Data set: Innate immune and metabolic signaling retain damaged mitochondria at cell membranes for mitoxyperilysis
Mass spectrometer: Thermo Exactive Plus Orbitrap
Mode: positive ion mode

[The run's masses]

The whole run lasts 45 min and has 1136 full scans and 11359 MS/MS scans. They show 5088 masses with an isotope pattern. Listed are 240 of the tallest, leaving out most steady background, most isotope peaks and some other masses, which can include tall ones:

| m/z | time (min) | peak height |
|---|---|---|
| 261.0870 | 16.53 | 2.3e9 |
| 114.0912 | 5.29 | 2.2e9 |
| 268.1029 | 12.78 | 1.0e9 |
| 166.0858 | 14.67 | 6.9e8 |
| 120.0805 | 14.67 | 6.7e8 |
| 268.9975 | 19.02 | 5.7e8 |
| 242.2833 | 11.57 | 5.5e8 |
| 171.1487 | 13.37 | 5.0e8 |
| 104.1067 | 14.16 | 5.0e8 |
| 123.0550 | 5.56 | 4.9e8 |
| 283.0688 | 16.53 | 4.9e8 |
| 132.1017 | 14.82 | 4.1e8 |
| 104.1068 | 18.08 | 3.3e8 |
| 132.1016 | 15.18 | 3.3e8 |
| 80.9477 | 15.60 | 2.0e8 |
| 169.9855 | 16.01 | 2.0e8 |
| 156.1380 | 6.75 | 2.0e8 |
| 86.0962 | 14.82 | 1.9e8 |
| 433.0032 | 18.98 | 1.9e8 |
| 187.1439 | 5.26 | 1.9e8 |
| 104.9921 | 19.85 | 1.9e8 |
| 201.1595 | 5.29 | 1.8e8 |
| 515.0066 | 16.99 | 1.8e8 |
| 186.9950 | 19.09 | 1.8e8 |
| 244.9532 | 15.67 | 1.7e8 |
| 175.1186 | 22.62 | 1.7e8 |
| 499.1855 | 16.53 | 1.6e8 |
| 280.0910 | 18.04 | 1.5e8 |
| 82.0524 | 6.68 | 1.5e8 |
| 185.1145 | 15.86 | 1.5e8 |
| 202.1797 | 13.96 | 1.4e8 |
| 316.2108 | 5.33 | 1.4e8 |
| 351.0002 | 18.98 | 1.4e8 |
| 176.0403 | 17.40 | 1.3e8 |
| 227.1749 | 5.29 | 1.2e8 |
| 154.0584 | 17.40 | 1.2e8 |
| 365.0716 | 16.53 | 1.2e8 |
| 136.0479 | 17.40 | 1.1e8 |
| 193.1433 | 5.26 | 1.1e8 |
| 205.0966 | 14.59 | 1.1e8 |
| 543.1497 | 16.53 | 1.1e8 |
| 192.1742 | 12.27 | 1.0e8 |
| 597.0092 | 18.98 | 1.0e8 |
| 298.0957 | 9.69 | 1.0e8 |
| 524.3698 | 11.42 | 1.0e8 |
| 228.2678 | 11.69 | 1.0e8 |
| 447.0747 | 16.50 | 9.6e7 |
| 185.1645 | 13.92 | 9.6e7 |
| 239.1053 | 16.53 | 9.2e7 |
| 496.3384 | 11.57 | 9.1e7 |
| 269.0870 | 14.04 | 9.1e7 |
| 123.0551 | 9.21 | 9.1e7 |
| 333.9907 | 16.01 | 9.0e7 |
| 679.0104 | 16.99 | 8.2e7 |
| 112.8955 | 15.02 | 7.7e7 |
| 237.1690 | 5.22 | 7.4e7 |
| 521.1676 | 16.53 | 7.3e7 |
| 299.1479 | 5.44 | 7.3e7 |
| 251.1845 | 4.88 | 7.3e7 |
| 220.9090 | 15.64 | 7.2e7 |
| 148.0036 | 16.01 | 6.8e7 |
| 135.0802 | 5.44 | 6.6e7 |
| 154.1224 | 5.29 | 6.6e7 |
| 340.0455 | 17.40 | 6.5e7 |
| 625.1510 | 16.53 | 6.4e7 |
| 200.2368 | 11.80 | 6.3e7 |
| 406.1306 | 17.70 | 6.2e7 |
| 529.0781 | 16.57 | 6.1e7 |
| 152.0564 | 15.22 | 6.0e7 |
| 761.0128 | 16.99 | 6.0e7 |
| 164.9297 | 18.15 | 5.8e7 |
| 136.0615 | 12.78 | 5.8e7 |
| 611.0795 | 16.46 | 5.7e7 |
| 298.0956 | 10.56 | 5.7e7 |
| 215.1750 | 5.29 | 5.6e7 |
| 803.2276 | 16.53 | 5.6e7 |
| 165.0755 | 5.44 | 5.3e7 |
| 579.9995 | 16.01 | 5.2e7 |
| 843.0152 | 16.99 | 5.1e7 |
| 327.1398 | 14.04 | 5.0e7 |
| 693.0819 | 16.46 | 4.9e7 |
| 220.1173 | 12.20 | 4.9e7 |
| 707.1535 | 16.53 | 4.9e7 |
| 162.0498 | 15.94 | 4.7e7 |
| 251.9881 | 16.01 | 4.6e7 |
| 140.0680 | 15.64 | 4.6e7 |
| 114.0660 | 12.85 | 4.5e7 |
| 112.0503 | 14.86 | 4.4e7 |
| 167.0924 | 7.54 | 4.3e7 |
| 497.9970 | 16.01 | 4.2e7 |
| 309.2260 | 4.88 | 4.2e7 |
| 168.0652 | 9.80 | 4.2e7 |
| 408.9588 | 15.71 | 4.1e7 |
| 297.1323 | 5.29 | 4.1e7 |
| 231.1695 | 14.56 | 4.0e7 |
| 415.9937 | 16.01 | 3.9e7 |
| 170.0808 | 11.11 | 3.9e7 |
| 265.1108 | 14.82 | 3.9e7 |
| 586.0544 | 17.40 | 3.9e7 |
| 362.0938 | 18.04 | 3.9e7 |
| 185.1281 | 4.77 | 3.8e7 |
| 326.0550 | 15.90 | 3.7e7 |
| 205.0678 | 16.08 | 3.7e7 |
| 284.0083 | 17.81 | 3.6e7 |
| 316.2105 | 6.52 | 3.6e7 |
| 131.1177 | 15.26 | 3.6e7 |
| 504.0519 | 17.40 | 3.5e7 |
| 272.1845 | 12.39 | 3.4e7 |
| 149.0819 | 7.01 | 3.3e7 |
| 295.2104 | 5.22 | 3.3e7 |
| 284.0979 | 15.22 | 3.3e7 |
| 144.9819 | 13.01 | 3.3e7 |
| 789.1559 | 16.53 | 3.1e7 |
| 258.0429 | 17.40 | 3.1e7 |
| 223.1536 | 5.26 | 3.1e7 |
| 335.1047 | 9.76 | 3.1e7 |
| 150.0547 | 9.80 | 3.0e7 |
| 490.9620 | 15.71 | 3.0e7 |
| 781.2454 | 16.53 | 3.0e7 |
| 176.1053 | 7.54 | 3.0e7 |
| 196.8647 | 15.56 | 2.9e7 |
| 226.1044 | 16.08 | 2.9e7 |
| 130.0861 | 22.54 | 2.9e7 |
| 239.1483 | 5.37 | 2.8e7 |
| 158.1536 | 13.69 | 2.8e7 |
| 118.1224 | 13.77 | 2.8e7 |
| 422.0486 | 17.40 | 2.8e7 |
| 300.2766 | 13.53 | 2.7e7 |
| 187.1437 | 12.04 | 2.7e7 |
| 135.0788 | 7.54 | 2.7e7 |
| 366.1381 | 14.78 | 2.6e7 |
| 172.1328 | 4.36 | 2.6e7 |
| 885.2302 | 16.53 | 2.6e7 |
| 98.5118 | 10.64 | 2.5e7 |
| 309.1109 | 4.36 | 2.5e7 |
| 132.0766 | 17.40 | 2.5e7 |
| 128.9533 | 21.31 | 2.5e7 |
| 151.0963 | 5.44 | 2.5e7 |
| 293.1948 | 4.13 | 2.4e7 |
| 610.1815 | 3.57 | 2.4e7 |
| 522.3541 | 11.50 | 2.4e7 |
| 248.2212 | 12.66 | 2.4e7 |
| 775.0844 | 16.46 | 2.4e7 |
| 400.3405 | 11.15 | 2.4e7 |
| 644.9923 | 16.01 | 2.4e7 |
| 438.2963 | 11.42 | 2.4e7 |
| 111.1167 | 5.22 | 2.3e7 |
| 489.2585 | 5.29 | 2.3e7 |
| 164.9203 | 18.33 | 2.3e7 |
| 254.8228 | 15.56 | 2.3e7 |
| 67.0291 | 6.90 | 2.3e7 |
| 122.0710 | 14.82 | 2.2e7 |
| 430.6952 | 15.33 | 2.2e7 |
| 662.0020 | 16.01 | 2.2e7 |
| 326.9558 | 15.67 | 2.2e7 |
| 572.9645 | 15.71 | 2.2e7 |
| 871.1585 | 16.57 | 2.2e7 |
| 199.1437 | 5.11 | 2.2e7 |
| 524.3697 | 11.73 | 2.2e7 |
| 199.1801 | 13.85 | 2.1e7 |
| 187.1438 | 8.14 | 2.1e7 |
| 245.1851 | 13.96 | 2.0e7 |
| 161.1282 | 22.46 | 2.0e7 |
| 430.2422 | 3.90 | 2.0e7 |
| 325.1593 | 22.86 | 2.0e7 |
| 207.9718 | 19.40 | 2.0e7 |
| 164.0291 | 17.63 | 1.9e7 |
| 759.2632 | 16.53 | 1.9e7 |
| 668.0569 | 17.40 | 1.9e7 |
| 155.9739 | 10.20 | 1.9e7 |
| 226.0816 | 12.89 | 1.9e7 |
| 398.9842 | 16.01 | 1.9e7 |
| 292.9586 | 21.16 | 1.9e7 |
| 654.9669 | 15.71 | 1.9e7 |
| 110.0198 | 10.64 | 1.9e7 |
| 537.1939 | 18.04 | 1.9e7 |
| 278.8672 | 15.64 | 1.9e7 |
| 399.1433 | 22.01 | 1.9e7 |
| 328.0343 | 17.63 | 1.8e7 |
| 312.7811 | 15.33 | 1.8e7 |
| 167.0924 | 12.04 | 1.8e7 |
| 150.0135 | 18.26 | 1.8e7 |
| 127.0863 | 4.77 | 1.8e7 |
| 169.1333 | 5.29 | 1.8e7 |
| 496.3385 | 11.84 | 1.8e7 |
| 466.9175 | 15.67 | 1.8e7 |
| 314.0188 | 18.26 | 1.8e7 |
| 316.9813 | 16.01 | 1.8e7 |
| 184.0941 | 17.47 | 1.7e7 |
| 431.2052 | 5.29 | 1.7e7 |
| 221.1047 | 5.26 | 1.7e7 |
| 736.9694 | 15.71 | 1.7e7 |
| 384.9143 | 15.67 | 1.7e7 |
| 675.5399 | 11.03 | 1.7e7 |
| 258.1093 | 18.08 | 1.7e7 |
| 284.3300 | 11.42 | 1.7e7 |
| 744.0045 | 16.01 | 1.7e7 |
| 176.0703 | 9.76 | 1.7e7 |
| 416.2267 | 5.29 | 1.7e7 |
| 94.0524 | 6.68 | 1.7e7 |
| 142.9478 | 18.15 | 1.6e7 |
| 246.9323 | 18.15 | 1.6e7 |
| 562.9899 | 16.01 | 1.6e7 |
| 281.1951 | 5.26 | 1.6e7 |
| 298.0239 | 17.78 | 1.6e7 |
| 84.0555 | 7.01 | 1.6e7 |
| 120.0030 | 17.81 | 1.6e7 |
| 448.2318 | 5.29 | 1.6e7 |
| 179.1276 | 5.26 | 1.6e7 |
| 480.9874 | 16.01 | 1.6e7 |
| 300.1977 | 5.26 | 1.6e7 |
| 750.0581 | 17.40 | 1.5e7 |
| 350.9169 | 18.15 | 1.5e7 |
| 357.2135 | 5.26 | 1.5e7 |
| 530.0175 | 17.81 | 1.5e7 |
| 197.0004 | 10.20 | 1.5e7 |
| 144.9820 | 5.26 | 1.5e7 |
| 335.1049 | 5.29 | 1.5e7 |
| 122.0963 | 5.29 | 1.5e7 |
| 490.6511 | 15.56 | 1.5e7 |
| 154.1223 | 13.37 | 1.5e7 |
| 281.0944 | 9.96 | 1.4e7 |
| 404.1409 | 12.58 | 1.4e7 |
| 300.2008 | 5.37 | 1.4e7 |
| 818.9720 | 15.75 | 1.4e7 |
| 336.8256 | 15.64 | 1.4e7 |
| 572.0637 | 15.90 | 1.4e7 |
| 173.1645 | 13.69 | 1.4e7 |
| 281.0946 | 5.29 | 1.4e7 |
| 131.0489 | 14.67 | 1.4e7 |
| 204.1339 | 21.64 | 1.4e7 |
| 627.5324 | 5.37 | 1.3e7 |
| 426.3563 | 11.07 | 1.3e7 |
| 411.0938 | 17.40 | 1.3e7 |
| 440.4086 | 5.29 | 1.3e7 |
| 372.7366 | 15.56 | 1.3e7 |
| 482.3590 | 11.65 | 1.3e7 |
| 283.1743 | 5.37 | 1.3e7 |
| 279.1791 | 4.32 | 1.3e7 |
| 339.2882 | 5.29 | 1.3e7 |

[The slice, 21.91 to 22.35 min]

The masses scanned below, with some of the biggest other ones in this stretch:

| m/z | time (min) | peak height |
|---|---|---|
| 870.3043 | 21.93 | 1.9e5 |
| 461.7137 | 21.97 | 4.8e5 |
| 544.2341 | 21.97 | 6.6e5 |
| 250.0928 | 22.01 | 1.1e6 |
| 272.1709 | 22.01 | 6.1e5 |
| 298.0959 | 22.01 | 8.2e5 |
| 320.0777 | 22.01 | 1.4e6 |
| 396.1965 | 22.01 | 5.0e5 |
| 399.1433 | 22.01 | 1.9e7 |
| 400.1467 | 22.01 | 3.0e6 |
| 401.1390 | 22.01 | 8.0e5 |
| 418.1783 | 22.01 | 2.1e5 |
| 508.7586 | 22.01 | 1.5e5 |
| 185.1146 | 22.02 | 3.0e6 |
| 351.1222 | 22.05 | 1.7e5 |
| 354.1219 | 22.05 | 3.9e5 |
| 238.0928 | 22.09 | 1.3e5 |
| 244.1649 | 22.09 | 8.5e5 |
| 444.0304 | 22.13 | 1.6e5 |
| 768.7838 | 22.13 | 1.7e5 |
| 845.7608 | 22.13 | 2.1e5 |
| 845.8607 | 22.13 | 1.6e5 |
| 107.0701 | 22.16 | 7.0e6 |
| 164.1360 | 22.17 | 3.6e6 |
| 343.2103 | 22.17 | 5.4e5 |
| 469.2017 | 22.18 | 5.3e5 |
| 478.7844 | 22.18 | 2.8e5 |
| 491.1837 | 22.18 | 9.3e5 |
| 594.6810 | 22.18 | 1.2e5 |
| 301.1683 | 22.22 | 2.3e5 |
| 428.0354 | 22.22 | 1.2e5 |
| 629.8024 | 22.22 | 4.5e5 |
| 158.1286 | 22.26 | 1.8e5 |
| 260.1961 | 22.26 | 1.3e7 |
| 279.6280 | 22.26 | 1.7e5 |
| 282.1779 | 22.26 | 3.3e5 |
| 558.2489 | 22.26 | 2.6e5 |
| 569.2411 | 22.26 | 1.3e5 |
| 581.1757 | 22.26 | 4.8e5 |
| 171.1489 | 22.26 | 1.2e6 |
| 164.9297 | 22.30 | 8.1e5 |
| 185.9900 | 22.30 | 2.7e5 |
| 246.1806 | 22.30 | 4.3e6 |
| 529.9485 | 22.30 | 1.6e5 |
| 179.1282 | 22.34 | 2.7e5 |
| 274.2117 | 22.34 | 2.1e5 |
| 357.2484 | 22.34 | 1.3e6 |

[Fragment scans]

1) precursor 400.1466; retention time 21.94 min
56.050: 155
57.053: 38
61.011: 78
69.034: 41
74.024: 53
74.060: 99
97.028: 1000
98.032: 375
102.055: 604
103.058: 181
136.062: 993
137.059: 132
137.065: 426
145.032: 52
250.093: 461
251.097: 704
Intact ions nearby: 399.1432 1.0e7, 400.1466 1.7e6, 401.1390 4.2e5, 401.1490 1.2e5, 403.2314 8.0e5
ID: The ion is C15H23N6O5S+. Likely class: 5'-deoxyribonucleosides. The selected precursor is its M+1 isotope peak.

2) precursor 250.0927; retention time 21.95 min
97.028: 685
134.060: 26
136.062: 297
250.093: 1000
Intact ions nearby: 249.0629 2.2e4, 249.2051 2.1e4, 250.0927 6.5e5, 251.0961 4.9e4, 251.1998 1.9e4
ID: The ion is C10H12N5O3+. Possibly formed in the source.
Peaks:
- 97.028 C5H5O2+
- 136.062 C5H6N5+
- 250.093 precursor

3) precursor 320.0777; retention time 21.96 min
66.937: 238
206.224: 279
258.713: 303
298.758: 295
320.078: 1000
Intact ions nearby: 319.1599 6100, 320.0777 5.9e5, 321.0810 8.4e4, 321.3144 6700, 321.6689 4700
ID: The ion is C11H15N5NaO3S+. This ion alone may not settle the call. Much of the strong signal is not assigned to this ion.

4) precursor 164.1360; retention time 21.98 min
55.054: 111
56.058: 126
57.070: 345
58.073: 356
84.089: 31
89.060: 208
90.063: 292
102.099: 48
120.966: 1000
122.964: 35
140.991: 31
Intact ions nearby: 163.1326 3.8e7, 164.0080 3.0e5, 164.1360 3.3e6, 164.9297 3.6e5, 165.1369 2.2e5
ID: No formula scored well. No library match.

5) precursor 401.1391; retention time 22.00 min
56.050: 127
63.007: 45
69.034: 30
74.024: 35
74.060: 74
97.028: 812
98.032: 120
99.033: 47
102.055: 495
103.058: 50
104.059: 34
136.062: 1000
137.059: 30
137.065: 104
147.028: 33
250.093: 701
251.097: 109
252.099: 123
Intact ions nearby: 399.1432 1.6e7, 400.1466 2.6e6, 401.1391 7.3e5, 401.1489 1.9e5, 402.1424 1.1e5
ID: Small ions: 136.062 C5H6N5+, 102.055 C4H8NO2+, 97.028 C5H5O2+, 74.060 C3H8NO+, 56.050 C3H6N+. Tentative formulas, best first: C14H21N6O8+, score 0.13. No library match.

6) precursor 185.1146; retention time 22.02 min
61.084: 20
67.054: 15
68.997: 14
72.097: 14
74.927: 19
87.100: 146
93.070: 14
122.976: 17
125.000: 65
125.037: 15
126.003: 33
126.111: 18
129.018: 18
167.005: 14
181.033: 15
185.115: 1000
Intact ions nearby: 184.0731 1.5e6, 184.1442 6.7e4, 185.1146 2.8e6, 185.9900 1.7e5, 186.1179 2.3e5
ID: No formula scored well. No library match.

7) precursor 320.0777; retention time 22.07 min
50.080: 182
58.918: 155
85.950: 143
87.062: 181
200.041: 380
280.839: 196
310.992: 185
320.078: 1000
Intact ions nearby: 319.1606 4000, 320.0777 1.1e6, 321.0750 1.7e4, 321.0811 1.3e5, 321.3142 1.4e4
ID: The ion is C11H15N5NaO3S+. This ion alone may not settle the call. Much of the strong signal is not assigned to this ion.

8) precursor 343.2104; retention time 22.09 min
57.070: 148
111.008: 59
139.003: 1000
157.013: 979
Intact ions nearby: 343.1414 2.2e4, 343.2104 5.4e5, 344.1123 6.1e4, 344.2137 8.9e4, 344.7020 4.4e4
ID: Tentatively tributyl (Z)-prop-1-ene-1,2,3-tricarboxylate, CCCCOC(=O)C=C(CC(=O)OCCCC)C(=O)OCCCC or a related isomer (C18H30O6, [M+H]+). Likely class: Carboxylic acids and derivatives.
Peaks:
- 57.070 C4H9+
- 111.008 C5H3O3+
- 157.013 C6H5O5+

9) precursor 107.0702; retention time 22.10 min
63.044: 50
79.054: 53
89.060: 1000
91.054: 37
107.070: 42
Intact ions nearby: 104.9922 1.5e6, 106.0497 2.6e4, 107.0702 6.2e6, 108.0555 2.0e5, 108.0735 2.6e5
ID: [M+H]+ of C4H10O3, probably Diethylene glycol, OCCOCCO.
Peaks:
- 63.044 C2H7O2+
- 89.060 C4H9O2+
- 107.070 precursor
Candidates for C4H10O3 [M+H]+, with the chance of each:
- Diethylene glycol, OCCOCCO (0.71)
- not listed (0.29)

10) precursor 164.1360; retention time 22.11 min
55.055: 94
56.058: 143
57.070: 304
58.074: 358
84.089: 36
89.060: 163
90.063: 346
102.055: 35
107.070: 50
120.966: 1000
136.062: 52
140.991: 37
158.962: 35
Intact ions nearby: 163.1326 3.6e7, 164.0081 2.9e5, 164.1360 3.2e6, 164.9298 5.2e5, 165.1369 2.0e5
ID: No formula scored well. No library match.

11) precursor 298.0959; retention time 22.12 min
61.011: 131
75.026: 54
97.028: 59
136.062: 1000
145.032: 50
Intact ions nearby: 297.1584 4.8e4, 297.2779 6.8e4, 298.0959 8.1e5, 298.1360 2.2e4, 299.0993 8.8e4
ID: [M+H]+ of 5'-methylthioadenosine (C11H15N5O3S); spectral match. CSCC1OC(n2cnc3c(N)ncnc32)C(O)C1O.
Peaks:
- 61.011 C2H5S+
- 75.026 C3H7S+
- 97.028 C5H5O2+
- 136.062 C5H6N5+ protonated adenine
- 145.032 C6H9O2S+

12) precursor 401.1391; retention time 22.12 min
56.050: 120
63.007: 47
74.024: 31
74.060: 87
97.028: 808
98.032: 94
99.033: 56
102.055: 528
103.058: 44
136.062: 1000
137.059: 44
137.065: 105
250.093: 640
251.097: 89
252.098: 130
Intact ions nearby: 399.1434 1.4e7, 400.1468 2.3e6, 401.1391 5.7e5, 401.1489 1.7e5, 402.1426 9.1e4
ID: Small ions: 136.062 C5H6N5+, 102.055 C4H8NO2+, 97.028 C5H5O2+, 74.060 C3H8NO+, 56.050 C3H6N+. Tentative formulas, best first: C14H21N6O8+, score 0.16. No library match.

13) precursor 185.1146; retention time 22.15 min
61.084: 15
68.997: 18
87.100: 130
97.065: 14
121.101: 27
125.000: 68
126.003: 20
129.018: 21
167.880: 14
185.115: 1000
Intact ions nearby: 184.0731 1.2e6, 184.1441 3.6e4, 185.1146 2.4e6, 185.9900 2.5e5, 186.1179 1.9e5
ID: No formula scored well. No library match.

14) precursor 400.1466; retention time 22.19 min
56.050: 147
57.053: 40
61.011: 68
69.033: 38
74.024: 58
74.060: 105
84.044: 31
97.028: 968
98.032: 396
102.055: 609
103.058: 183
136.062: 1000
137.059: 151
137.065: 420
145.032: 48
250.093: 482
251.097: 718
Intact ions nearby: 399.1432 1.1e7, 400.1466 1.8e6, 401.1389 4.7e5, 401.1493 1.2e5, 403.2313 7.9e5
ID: The ion is C15H23N6O5S+. The selected precursor is its M+1 isotope peak.

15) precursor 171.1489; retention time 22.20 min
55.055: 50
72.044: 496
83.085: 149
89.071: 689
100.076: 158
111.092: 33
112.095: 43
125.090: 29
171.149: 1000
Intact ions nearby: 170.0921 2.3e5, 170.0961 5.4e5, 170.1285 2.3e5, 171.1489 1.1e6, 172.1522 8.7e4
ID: Likely formula C9H18N2O ([M+H]+, ion C9H19N2O+).
Peaks:
- 55.055 C4H7+
- 72.044 C3H6NO+
- 83.085 C6H11+
- 89.071 C3H9N2O+
- 100.076 C5H10NO+
- 111.092 C6H11N2+
- 171.149 precursor
Candidates for C9H18N2O [M+H]+, with the chance of each:
- 3-Cyclohexyl-1,1-dimethylurea, CN(C)C(=O)NC1CCCCC1 (0.28)
- not listed (0.72)

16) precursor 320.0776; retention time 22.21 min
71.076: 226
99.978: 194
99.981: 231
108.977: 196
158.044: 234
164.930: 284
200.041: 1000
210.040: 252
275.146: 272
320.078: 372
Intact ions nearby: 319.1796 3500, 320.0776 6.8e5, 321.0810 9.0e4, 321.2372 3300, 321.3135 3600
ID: Appears at about the same time as scan 11, and together they fit one molecule, C11H15N5O3S, as [M+H]+ there and [M+Na]+ here. The ion is then C11H15N5NaO3S+.

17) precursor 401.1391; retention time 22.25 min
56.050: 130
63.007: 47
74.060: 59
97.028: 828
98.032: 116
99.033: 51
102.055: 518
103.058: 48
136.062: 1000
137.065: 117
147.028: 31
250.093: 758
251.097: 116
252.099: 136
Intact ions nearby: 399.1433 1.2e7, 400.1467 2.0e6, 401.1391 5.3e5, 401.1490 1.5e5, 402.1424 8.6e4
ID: Small ions: 136.062 C5H6N5+, 102.055 C4H8NO2+, 97.028 C5H5O2+, 74.060 C3H8NO+, 56.050 C3H6N+. Tentative formulas, best first: C14H21N6O8+, score 0.15. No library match.

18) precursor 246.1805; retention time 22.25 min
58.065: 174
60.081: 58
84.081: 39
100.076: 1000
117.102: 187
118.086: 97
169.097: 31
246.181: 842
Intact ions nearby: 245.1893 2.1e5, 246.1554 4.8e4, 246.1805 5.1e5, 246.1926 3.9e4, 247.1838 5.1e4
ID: Likely formula C11H24N3O3 ([M]+, ion C11H24N3O3+). Likely class: Carboxylic acids and derivatives.
Peaks:
- 58.065 C3H8N+
- 60.081 C3H10N+
- 100.076 C5H10NO+
- 117.102 C5H13N2O+
- 118.086 C5H12NO2+
- 246.181 precursor
Candidates for C11H24N3O3 [M]+, with the chance of each:
- C[N+](C)(C)CC(=O)NCCCCC(N)C(=O)O (0.22)
- C[N+](C)(C)CC(=O)NC(CCCCN)C(=O)O (in silico) (0.12)
- not listed (0.66)

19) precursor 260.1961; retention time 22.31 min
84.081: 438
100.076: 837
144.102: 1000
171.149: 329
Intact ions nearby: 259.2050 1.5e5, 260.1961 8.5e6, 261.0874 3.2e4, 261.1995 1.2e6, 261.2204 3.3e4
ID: Likely formula C12H25N3O3 ([M+H]+, ion C12H26N3O3+).
Peaks:
- 84.081 C5H10N+
- 100.076 C5H10NO+
- 144.102 C7H14NO2+
- 171.149 C9H19N2O+
Candidates for C12H25N3O3 [M+H]+, with the chance of each:
- CC(=O)NCCCNCCCCNCCC(=O)O (in silico) (0.22)
- not listed (0.78)

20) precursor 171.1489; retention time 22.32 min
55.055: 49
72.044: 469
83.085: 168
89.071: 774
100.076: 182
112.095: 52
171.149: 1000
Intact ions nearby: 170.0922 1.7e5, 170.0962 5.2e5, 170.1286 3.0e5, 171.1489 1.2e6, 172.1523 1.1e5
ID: Likely formula C9H18N2O ([M+H]+, ion C9H19N2O+).
Peaks:
- 55.055 C4H7+
- 72.044 C3H6NO+
- 83.085 C6H11+
- 89.071 C3H9N2O+
- 100.076 C5H10NO+
- 171.149 precursor
Candidates for C9H18N2O [M+H]+, with the chance of each:
- 3-Cyclohexyl-1,1-dimethylurea, CN(C)C(=O)NC1CCCCC1 (0.28)
- not listed (0.72)

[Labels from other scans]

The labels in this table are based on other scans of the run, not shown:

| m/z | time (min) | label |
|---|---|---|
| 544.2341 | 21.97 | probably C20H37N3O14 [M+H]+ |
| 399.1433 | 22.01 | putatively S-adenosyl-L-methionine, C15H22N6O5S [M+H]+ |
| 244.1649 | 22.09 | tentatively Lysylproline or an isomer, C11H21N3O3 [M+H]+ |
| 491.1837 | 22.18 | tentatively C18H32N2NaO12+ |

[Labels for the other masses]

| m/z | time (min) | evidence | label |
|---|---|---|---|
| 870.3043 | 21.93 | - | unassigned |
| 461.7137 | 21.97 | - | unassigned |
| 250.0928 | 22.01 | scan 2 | C10H12N5O3+ |
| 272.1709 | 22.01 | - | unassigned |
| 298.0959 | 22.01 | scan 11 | putatively 5'-methylthioadenosine, C11H15N5O3S [M+H]+ |
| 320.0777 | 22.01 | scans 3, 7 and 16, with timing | probably [M+Na]+ of the molecule that gives 298.0959 (putatively 5'-methylthioadenosine) |
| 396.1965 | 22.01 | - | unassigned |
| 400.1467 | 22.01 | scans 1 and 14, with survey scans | probably an isotope peak of 399.1433 |
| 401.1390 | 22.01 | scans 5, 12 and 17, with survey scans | probably an isotope peak of 399.1433 |
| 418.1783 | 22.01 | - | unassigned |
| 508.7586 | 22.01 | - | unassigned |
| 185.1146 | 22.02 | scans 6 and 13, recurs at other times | unassigned (perhaps background, or a peak's tail) |
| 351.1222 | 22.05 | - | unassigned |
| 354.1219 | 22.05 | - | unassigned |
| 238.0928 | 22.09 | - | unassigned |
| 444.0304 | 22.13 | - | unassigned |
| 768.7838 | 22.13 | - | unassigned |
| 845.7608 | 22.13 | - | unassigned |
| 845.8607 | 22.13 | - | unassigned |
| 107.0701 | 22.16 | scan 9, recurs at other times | likely Diethylene glycol, C4H10O3 [M+H]+, usually a lab contaminant (perhaps background, or a peak's tail) |
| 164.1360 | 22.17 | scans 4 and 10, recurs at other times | unassigned (perhaps background, or a peak's tail) |
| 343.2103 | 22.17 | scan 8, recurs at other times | tentatively tributyl (Z)-prop-1-ene-1,2,3-tricarboxylate or an isomer, C18H30O6 [M+H]+, usually a lab contaminant (perhaps background, or a peak's tail) |
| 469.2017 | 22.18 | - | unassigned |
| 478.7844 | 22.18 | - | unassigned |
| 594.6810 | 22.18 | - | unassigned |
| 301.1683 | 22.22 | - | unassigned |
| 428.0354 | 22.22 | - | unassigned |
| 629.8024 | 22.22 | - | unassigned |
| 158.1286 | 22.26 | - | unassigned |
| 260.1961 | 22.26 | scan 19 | probably C12H25N3O3 [M+H]+ |
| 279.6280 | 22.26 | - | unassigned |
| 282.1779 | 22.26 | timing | probably [M+Na]+ of the molecule that gives 260.1961 (C12H25N3O3) |
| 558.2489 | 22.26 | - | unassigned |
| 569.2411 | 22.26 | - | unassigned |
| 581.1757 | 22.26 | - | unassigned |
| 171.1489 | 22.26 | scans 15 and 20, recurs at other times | probably C9H18N2O [M+H]+ (perhaps background, or a peak's tail) |
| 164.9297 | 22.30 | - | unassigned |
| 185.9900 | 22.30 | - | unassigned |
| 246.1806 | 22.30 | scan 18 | probably C11H24N3O3 [M]+ |
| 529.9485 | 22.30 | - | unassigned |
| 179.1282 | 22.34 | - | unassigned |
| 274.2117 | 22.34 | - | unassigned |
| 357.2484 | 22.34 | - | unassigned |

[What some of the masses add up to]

- At 22.01 min, 2 masses probably come from one molecule, putatively 5'-methylthioadenosine (C11H15N5O3S): 298.0959 [M+H]+ and 320.0777 [M+Na]+.
- At 22.26 min, 2 masses probably come from one molecule, C12H25N3O3: 260.1961 [M+H]+ and 282.1779 [M+Na]+.